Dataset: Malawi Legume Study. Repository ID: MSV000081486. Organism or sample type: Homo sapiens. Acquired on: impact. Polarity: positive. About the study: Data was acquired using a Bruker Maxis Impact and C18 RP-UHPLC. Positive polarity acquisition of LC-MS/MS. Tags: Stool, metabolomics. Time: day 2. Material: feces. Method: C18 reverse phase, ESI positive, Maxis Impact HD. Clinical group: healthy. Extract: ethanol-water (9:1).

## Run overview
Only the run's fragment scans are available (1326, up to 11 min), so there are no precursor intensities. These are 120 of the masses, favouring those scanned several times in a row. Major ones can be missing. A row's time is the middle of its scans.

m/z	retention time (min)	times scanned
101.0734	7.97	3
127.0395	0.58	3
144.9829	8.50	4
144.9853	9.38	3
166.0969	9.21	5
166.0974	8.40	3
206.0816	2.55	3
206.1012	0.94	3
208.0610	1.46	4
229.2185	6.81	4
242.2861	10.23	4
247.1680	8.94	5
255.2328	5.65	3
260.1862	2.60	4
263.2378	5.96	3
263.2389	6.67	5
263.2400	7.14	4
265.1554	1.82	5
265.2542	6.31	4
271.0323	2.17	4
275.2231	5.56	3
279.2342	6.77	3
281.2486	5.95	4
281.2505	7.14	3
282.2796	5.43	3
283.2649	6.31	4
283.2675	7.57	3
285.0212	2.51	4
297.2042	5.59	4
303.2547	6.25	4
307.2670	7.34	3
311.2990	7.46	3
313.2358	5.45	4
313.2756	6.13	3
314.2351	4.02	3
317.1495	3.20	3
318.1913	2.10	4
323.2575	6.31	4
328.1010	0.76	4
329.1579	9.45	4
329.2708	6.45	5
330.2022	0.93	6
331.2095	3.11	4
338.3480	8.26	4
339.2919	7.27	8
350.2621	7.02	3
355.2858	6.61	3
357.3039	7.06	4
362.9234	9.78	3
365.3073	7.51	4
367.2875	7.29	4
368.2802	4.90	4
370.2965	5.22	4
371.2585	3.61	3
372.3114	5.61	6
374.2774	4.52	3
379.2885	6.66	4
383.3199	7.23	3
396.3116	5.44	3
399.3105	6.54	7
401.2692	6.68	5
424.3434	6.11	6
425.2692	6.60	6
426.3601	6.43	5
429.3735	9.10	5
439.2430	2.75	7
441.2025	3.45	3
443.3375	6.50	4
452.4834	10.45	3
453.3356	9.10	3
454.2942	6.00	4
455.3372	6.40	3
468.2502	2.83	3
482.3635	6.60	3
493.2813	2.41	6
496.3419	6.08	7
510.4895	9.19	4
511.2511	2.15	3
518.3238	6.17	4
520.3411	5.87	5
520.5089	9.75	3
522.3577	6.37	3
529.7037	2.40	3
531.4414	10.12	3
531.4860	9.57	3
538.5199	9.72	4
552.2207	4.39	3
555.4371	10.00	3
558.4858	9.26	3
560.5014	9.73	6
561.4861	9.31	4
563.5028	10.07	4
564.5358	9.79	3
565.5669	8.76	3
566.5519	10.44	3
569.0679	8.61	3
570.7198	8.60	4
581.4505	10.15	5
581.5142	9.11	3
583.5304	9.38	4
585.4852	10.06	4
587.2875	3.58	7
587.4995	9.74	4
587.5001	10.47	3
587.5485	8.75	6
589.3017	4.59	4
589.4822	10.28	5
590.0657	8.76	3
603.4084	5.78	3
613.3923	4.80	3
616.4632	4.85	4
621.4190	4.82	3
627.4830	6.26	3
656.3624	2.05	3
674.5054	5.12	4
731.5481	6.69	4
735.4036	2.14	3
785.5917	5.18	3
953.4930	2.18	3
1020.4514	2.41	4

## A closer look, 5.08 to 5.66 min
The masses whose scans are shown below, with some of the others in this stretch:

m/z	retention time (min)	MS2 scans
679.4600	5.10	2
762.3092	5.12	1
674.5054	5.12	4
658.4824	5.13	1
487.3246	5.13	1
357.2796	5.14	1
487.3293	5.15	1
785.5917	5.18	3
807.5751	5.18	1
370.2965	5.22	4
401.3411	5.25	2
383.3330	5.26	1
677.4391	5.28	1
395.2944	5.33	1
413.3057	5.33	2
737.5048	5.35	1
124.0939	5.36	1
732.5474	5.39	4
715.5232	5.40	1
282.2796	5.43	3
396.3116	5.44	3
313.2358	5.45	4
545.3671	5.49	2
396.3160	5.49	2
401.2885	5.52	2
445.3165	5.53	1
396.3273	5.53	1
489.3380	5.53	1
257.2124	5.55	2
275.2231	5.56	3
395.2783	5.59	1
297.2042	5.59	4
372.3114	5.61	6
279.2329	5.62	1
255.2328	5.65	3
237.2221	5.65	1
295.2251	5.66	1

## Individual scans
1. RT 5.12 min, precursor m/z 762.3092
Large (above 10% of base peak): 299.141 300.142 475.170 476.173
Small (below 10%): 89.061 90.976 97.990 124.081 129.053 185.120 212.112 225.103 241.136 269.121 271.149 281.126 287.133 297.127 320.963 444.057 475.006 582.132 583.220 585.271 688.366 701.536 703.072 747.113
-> Tentative composition C39H45N4O12+. The selected precursor is its M+1 isotope peak.

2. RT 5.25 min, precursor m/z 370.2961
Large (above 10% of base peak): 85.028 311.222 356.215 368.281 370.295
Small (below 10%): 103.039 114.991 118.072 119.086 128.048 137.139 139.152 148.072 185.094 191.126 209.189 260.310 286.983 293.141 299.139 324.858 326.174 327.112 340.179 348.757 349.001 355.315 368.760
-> Tentative composition C21H40NO4+.
Peak formulas, by exact mass:
  85.028: C4H5O2+
  103.039: C4H7O3+
  119.086: C9H11+
  128.048: C9H6N+
  191.126: C9H19O4+
  209.189: C14H25O+
  311.222: C18H31O4+ (loss of C3H9N)
  370.295: precursor

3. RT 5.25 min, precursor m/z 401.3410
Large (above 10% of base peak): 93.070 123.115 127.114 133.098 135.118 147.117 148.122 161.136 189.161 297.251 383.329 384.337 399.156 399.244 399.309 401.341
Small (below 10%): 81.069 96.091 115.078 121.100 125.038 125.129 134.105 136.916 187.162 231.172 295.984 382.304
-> Tentative composition C27H45O2+.
Peak formulas, by exact mass:
  81.069: C6H9+
  93.070: C7H9+
  121.100: C9H13+
  123.115: C9H15+
  135.118: C10H15+
  147.117: C11H15+
  383.329: C27H43O+ (loss of H2O)
  401.341: precursor
Structure candidates, most likely first:
  alfacalcidol, C=C1C(=CC=C2CCCC3(C)C2CCC3C(C)CCCC(C)C)CC(O)CC1O as [M+H]+ 35%
  24S,25-dihydroxycholesterol, CC(CCC(O)C(C)(C)O)C1CCC2C3CC=C4CC(O)CCC4(C)C3CCC12C as [M+H-H2O]+ 7%
  cholesta-5,7-dien-3beta,24S-diol, CC(C)C(O)CCC(C)C1CCC2C3=CC=C4CC(O)CCC4(C)C3CCC21C as [M+H]+ 6%
  3beta-hydroxy-5-cholesten-26-al, CC(C=O)CCCC(C)C1CCC2C3CC=C4CC(O)CCC4(C)C3CCC12C as [M+H]+ 5%
  25-epoxycholesterol, CC(CCC1OC1(C)C)C1CCC2C3CC=C4CC(O)CCC4(C)C3CCC12C as [M+H]+ 4%
  other 43%

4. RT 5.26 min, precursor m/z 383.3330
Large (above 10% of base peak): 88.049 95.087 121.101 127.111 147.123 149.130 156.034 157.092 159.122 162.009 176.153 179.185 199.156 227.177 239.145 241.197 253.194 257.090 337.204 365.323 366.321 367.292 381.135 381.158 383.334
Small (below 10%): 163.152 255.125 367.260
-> Ion formula C27H43O+; adduct and structure open. This scan alone may not settle the call.

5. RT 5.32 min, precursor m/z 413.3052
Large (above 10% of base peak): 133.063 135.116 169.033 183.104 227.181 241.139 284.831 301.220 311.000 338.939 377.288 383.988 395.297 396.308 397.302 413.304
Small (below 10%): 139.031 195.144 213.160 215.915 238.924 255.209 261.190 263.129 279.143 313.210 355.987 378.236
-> Tentative composition C27H41O3+.
Peak formulas, by exact mass:
  135.116: C10H15+
  227.181: C17H23+
  255.209: C19H27+
  301.220: C20H29O2+
  377.288: C27H37O+ (loss of 2 H2O)
  395.297: C27H39O2+ (loss of H2O)
  413.304: precursor

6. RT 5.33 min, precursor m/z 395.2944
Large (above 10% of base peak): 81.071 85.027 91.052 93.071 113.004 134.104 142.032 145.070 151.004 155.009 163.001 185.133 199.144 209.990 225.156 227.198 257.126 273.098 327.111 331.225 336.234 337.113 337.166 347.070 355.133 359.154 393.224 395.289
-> Small ions: 93.071 C7H9+, 81.071 C6H9+.

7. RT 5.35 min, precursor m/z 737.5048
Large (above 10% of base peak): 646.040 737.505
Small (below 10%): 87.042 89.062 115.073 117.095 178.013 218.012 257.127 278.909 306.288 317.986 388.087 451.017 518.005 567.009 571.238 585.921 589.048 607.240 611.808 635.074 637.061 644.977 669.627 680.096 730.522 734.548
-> Tentative composition C36H74NaO13+. Another ion of the same compound would help confirm this.

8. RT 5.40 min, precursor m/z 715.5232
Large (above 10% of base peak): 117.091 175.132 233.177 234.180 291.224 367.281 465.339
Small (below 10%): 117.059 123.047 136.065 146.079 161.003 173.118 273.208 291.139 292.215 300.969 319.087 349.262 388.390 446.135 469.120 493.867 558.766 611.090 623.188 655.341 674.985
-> Likely PPG (12), CC(O)COC(C)COC(C)COC(C)COC(C)COC(C)COC(C)COC(C)COC(C)COC(C)COC(C)COC(C)CO (C36H74O13, [M+H]+). Likely class: Organooxygen compounds.
Peak formulas, by exact mass:
  117.091: C6H13O2+
  173.118: C9H17O3+
  175.132: C9H19O3+
  233.177: C12H25O4+
  273.208: C15H29O4+
  291.139: C20H19O2+
  319.087: C9H19O12+
  349.262: C18H37O6+
  465.339: C24H49O8+
Structure candidates for C36H74O13 [M+H]+, most likely first:
  PPG (12), CC(O)COC(C)COC(C)COC(C)COC(C)COC(C)COC(C)COC(C)COC(C)COC(C)COC(C)COC(C)CO 81%
  other 19%

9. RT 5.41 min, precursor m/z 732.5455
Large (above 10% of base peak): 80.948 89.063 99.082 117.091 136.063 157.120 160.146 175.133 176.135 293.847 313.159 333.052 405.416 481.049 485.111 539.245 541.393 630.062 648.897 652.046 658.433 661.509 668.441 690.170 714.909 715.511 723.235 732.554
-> Comes out with scan 8, and together they fit one molecule, C36H74O13, as [M+H]+ there and [M+NH4]+ here. The ion is then C36H78NO13+.

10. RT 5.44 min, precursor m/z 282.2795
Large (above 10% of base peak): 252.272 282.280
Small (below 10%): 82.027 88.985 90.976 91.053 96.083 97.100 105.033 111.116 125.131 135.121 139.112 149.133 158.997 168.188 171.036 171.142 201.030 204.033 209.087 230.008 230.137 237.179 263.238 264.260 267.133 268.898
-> Ion formula C18H36NO+; adduct and structure open. This scan alone may not settle the call.

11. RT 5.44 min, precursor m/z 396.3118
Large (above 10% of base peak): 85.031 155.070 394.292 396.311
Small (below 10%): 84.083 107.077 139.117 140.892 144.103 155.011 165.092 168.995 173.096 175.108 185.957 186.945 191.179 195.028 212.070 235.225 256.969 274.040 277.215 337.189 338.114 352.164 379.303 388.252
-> Tentative composition C23H42NO4+. This scan alone may not settle the call.

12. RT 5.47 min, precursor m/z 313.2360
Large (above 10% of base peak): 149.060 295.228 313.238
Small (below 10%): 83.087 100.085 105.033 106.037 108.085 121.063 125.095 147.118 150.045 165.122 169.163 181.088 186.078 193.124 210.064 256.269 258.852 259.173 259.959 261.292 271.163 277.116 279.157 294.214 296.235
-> Ion C18H33O4+, likely [M+H]+ of C18H32O4; structure open. This scan alone may not settle the call.
Peak formulas, by exact mass:
  83.087: C6H11+
  105.033: C7H5O+
  125.095: C8H13O+
  149.060: C9H9O2+
  295.228: C18H31O3+ (loss of H2O)
  313.238: precursor

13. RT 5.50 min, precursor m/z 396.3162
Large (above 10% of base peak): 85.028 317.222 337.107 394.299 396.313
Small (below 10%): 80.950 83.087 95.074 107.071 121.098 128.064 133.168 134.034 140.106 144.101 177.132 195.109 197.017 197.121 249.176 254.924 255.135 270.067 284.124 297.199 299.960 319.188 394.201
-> Tentative composition C23H42NO4+. This scan alone may not settle the call.

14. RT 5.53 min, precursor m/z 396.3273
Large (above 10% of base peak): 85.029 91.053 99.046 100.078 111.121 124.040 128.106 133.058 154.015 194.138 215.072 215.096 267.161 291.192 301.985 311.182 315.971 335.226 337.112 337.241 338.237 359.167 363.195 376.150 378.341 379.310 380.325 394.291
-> Small ions: 99.046 C5H7O2+.

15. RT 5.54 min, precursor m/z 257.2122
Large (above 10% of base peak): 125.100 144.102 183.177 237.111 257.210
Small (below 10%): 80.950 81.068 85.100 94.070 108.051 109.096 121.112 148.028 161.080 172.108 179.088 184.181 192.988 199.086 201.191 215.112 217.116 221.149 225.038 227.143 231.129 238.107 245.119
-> Tentative composition C15H29O3+. This scan alone may not settle the call.

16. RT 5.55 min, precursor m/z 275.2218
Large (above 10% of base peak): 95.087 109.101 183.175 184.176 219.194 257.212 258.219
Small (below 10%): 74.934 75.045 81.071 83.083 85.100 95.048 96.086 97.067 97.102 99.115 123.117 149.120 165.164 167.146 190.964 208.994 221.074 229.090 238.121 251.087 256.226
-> Probably MG 12:0, C15H30O4, as [M+H]+.
Peak formulas, by exact mass:
  81.071: C6H9+
  95.087: C7H11+
  97.102: C7H13+
  109.101: C8H13+
  123.117: C9H15+
  165.164: C12H21+
  183.175: C12H23O+ (loss of C3H8O3)
  219.194: C12H27O3+ (loss of C3H4O)
  257.212: C15H29O3+ (loss of H2O)

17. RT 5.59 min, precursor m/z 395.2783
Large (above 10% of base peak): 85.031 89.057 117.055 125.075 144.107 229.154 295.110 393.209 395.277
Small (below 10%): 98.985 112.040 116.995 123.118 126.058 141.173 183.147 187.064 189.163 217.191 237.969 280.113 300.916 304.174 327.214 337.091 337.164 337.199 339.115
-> Ion formula C21H40NaO5+; adduct and structure open. Another ion of the same compound would help confirm this.

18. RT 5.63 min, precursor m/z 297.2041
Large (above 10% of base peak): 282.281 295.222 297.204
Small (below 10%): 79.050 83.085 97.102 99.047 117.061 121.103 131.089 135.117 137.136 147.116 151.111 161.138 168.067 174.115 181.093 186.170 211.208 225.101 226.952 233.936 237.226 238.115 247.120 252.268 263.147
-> Elutes with scan 16, and the two masses fit one molecule, C15H30O4, as [M+H]+ there and [M+Na]+ here. From this scan alone: Small ions: 121.103 C9H13+, 97.102 C7H13+, 83.085 C6H11+.

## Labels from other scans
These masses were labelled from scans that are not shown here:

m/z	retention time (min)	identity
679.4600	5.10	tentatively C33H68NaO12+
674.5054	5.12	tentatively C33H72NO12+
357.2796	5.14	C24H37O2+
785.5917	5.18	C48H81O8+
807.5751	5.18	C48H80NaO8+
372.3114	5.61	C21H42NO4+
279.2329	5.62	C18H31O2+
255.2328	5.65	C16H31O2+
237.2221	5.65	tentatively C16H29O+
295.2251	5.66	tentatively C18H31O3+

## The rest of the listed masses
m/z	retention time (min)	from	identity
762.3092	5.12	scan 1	perhaps an isotope peak of C39H45N4O12+
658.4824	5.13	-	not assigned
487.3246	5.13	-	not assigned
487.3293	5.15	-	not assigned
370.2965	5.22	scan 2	tentatively C21H40NO4+
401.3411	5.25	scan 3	tentatively C27H45O2+
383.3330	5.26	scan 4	probably C27H43O+
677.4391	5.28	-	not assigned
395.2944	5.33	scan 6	not assigned
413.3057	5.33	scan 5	tentatively C27H41O3+
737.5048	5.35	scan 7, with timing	probably [M+Na]+ of the molecule that gives 715.5232 (likely PPG (12)), usually a lab contaminant
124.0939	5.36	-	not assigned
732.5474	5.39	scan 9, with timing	probably [M+NH4]+ of the molecule that gives 715.5232 (likely PPG (12)), usually a lab contaminant
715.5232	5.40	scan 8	likely PPG (12), C36H74O13 [M+H]+, usually a lab contaminant
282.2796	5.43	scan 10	probably C18H36NO+
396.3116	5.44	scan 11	tentatively C23H42NO4+
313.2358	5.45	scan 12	probably C18H32O4 [M+H]+
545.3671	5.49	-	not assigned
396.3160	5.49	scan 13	tentatively C23H42NO4+
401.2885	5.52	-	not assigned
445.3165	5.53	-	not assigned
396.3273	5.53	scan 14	not assigned
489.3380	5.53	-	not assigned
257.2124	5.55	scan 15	tentatively C15H29O3+
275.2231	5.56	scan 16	likely MG 12:0, C15H30O4 [M+H]+
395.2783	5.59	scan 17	probably C21H40NaO5+
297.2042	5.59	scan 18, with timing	probably [M+Na]+ of the molecule that gives 275.2231 (likely MG 12:0)

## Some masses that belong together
- At 5.40 min, 3 masses probably come from one molecule, likely PPG (12) (C36H74O13), usually a lab contaminant: 715.5232 [M+H]+, 737.5048 [M+Na]+ and 732.5474 [M+NH4]+.
- At 5.56 min, 2 masses probably come from one molecule, likely MG 12:0 (C15H30O4): 275.2231 [M+H]+ and 297.2042 [M+Na]+.